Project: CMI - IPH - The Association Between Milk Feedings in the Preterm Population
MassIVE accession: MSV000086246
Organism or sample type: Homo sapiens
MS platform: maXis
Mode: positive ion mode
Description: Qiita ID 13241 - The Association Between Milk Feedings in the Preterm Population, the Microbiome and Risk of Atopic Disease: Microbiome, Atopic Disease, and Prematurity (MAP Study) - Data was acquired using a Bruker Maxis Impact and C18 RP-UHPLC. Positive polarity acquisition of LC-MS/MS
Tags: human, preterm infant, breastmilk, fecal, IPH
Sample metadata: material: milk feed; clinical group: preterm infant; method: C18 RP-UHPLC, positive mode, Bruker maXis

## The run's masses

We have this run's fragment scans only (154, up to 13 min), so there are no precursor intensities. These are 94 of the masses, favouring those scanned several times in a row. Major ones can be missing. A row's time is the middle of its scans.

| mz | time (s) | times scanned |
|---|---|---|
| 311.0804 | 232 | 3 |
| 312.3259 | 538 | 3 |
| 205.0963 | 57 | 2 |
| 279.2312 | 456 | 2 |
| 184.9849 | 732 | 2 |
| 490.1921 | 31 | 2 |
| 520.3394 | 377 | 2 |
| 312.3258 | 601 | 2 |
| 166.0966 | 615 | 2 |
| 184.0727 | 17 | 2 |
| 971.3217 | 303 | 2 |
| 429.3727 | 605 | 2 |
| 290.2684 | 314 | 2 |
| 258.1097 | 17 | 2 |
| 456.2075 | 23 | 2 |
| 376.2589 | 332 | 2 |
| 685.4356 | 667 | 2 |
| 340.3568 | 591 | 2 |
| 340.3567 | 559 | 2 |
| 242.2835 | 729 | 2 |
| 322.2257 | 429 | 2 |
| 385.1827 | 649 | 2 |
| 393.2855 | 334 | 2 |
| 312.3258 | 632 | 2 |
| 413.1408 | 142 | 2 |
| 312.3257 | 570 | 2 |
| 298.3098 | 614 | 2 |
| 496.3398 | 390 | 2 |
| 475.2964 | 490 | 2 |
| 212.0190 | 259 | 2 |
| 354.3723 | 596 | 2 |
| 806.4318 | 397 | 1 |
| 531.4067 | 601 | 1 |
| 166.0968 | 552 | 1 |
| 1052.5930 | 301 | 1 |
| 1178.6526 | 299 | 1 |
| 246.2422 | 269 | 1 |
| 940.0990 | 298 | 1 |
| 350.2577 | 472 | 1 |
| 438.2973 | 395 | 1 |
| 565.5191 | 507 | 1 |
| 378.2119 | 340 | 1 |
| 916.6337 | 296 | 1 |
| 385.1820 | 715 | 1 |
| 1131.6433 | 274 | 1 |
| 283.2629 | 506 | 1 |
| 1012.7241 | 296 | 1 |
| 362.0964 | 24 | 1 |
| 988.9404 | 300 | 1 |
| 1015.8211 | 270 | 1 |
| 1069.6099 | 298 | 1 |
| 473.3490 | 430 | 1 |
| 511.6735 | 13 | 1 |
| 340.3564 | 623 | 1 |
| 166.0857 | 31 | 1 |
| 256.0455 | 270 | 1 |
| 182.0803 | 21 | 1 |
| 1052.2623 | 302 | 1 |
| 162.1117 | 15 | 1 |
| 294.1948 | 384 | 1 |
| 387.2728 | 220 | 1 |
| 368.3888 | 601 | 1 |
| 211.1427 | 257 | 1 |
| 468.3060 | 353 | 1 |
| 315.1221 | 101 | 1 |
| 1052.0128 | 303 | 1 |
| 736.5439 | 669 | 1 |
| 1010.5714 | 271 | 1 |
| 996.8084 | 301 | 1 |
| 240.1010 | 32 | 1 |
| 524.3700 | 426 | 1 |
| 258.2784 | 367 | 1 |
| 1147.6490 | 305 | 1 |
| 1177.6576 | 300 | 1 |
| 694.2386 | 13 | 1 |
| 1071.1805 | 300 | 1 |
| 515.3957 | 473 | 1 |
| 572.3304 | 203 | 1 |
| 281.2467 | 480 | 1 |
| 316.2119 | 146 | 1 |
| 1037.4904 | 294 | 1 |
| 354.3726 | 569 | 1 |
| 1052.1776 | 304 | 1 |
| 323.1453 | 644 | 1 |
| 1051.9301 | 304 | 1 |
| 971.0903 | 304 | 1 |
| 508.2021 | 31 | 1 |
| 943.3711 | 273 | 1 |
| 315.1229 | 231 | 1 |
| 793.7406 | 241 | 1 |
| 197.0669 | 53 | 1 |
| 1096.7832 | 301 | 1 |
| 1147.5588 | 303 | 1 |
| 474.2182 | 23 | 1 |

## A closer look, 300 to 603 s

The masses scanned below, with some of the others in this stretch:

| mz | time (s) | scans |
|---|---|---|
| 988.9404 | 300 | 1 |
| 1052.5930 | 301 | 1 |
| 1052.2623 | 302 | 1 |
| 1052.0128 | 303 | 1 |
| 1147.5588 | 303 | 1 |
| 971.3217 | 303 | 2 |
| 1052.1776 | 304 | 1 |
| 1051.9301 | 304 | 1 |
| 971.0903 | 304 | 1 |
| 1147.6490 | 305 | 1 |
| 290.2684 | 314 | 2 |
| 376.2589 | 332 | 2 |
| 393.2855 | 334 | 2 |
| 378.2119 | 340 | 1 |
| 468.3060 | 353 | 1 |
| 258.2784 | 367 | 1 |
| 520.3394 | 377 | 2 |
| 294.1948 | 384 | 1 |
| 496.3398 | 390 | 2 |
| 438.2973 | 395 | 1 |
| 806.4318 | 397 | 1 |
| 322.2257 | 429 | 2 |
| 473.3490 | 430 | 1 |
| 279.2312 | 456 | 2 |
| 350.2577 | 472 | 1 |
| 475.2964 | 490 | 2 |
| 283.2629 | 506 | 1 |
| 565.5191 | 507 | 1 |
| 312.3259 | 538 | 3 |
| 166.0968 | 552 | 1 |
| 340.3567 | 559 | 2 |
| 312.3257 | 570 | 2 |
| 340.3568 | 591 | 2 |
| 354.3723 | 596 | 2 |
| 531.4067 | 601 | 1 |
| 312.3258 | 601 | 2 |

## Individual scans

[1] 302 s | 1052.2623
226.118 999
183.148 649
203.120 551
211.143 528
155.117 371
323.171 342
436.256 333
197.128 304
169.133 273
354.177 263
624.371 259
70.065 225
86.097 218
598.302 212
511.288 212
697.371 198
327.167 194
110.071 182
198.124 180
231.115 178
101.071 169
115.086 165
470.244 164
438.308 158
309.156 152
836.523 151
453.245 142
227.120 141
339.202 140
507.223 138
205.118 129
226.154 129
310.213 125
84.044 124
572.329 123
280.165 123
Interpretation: Low-mass fragments fit 115.086 C5H11N2O+, 110.071 C5H8N3+, 101.071 C4H9N2O+, 86.097 C5H12N+, 84.044 C4H6NO+, 70.065 C4H8N+.

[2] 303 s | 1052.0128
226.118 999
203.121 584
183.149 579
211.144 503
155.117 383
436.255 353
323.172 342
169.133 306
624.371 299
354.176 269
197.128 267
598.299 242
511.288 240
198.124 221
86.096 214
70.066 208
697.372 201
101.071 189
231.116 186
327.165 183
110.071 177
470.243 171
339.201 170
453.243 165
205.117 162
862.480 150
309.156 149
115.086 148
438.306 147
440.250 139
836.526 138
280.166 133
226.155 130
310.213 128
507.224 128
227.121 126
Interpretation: Low-mass fragments fit 169.133 C9H17N2O+, 115.086 C5H11N2O+, 110.071 C5H8N3+, 101.071 C4H9N2O+, 86.096 C5H12N+, 70.066 C4H8N+.

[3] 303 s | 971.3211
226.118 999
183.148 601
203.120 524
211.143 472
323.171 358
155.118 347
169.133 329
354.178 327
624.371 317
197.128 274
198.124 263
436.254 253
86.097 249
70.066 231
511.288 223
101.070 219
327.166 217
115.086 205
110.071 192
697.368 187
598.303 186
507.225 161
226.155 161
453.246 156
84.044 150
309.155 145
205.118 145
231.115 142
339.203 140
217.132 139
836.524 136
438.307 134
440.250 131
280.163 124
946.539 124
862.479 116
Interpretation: Low-mass fragments fit 169.133 C9H17N2O+, 155.118 C8H15N2O+, 115.086 C5H11N2O+, 110.071 C5H8N3+, 101.070 C4H9N2O+, 86.097 C5H12N+, 84.044 C4H6NO+.

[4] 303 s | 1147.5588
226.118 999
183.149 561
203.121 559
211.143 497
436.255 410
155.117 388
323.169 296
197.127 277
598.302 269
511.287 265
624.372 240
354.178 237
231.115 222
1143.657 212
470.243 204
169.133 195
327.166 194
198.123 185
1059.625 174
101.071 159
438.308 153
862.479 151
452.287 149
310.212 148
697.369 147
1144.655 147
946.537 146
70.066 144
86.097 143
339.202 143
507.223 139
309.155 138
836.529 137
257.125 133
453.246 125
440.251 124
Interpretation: Low-mass fragments fit 101.071 C4H9N2O+, 86.097 C5H12N+, 70.066 C4H8N+.

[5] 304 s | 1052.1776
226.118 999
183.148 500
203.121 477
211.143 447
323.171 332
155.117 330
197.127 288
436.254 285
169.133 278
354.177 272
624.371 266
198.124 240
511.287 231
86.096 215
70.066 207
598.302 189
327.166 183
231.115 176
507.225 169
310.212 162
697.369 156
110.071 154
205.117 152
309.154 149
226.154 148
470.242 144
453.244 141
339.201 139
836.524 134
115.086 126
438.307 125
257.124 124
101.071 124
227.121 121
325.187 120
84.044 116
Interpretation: Low-mass fragments fit 155.117 C8H15N2O+, 115.086 C5H11N2O+, 101.071 C4H9N2O+, 86.096 C5H12N+, 84.044 C4H6NO+, 70.066 C4H8N+.

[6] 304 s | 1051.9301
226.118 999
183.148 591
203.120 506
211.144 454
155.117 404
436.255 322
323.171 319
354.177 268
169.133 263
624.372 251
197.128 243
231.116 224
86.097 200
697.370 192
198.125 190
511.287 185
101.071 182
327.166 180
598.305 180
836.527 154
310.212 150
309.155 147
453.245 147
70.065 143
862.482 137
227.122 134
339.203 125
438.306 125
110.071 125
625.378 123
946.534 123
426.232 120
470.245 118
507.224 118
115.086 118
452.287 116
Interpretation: Low-mass fragments fit 169.133 C9H17N2O+, 115.086 C5H11N2O+, 110.071 C5H8N3+, 101.071 C4H9N2O+, 86.097 C5H12N+, 70.065 C4H8N+.

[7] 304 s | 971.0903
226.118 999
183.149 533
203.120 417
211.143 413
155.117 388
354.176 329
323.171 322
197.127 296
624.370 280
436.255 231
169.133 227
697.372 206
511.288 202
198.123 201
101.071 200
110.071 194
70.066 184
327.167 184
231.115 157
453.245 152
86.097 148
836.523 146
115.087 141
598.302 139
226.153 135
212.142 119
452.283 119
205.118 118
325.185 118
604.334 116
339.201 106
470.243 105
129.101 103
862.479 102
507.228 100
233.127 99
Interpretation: Low-mass fragments fit 169.133 C9H17N2O+, 115.087 C5H11N2O+, 101.071 C4H9N2O+, 86.097 C5H12N+, 70.066 C4H8N+.

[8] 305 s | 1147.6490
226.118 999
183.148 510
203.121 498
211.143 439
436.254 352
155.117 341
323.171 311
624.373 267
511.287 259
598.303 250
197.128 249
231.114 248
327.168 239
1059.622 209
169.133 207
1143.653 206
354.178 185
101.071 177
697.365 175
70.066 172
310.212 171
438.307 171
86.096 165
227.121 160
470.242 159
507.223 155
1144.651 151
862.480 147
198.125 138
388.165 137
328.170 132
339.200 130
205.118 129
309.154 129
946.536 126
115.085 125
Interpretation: Low-mass fragments fit 101.071 C4H9N2O+, 86.096 C5H12N+, 70.066 C4H8N+.

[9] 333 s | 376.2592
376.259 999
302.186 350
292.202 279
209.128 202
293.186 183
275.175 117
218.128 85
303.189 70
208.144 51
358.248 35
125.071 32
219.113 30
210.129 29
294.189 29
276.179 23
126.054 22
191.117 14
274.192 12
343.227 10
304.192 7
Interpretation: Composition C21H34N3O3+; not identified further. (p = 0.94). Class: Benzene and substituted derivatives.
Assigned peaks:
- m/z 125.071 C6H9N2O+
- m/z 126.054 C6H8NO2+
- m/z 208.144 C11H18N3O+
- m/z 209.128 C11H17N2O2+
- m/z 218.128 C12H16N3O+
- m/z 219.113 C12H15N2O2+
- m/z 275.175 C16H23N2O2+
- m/z 292.202 C16H26N3O2+ (C5H8O lost)
- m/z 293.186 C16H25N2O3+ (C5H9N lost)
- m/z 302.186 C17H24N3O2+ (C4H10O lost)
- m/z 358.248 C21H32N3O2+ (H2O lost)
- m/z 376.259 C21H34N3O3+ (precursor)

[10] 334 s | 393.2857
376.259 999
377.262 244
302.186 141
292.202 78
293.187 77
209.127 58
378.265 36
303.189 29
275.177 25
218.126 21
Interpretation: [M+NH4]+ of C21H33N3O3; best candidate, uncertain: CC(C)(C)C(=O)Nc1cc(NC(=O)C(C)(C)C)cc(NC(=O)C(C)(C)C)c1. (p = 0.67). Class: Benzene and substituted derivatives.
Ranked candidates for C21H33N3O3 [M+NH4]+:
- CC(C)(C)C(=O)Nc1cc(NC(=O)C(C)(C)C)cc(NC(=O)C(C)(C)C)c1: 0.67
- N-[3,5-bis(2-methylbutanoylamino)phenyl]-2-methylbutanamide, CCC(C)C(=O)Nc1cc(NC(=O)C(C)CC)cc(NC(=O)C(C)CC)c1: 0.05
- none of these: 0.28
Assigned peaks:
- m/z 209.127 C11H17N2O2+
- m/z 292.202 C16H26N3O2+
- m/z 302.186 C19H26O3+•
- m/z 376.259 C21H34N3O3+ (NH3 lost)

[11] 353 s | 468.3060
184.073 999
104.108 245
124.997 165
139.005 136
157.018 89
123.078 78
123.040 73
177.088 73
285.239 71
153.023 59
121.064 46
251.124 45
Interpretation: lysophosphatidylcholine; LPC 14:0; C22H46NO7P; [M+H]+.
Assigned peaks:
- m/z 104.108 C5H14NO+
- m/z 121.064 C8H9O+
- m/z 184.073 C5H15NO4P+

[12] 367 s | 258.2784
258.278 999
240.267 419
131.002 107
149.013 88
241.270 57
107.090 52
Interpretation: Composition C16H36NO+; not identified further. (p = 0.98).
Ranked candidates for C16H35NO [M+H]+:
- 16-aminohexadecan-1-ol, NCCCCCCCCCCCCCCCCO: 0.06
- 14-(dimethylamino)tetradecan-2-ol, CC(O)CCCCCCCCCCCCN(C)C: 0.05
- none of these: 0.89
Assigned peaks:
- m/z 240.267 C16H34N+ (H2O lost)
- m/z 258.278 C16H36NO+ (precursor)

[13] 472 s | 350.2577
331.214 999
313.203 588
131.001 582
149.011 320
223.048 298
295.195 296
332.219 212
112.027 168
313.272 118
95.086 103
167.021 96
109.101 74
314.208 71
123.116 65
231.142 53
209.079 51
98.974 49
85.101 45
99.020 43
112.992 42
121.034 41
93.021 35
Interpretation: Low-mass fragments fit 123.116 C9H15+, 109.101 C8H13+, 95.086 C7H11+.

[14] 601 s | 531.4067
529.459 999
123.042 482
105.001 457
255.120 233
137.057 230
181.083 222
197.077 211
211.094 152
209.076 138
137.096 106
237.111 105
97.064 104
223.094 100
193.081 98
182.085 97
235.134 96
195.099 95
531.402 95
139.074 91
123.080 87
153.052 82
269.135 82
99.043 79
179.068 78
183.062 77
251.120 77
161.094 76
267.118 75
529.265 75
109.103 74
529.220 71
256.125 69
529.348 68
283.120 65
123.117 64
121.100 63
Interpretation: Composition C30H59O5S+; not identified further. A better scan would help confirm this. Some main peaks are unassigned, so the spectrum may be mixed.

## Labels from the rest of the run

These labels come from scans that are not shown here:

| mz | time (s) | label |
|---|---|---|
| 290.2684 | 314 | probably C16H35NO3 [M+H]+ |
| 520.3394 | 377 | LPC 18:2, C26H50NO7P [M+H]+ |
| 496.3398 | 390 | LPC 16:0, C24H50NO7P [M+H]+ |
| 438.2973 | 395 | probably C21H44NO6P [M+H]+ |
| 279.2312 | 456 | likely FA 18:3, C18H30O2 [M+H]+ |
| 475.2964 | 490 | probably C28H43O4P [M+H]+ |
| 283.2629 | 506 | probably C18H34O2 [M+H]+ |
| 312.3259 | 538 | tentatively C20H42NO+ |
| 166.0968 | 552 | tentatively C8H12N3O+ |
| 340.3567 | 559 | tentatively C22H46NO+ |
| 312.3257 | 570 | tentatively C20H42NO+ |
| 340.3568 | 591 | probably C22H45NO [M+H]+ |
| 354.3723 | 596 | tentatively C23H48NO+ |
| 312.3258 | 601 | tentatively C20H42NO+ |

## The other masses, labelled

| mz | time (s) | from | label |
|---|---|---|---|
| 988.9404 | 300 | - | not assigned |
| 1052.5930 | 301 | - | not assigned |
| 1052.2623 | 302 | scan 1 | not assigned |
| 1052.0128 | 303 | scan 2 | not assigned |
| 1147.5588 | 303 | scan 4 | not assigned |
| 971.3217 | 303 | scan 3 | not assigned |
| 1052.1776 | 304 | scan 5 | not assigned |
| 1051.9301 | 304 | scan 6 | not assigned |
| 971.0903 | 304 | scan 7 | not assigned |
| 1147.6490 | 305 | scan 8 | not assigned |
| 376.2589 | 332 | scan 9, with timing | probably [M+H]+ of the molecule that gives 393.2855 (C21H33N3O3), usually a lab contaminant |
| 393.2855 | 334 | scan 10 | tentatively CC(C)(C)C(=O)Nc1cc(NC(=O)C(C)(C)C)cc(NC(=O)C(C)(C)C)c1, C21H33N3O3 [M+NH4]+, usually a lab contaminant |
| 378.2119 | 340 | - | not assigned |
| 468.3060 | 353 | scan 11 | LPC 14:0, C22H46NO7P [M+H]+ |
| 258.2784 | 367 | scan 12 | C16H36NO+ |
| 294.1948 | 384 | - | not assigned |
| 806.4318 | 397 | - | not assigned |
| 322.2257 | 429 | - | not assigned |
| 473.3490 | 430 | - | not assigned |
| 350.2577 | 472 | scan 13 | not assigned |
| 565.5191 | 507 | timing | probably [2M+H]+ of the molecule that gives 283.2629 (C18H34O2) |
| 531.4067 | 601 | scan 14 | probably C30H59O5S+ (the spectrum may be mixed) |

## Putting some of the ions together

- At 334 s, 2 masses probably come from one molecule, tentatively CC(C)(C)C(=O)Nc1cc(NC(=O)C(C)(C)C)cc(NC(=O)C(C)(C)C)c1 (C21H33N3O3), usually a lab contaminant: 393.2855 [M+NH4]+ and 376.2589 [M+H]+.
- At 506 s, 2 masses probably come from one molecule, C18H34O2: 283.2629 [M+H]+ and 565.5191 [2M+H]+.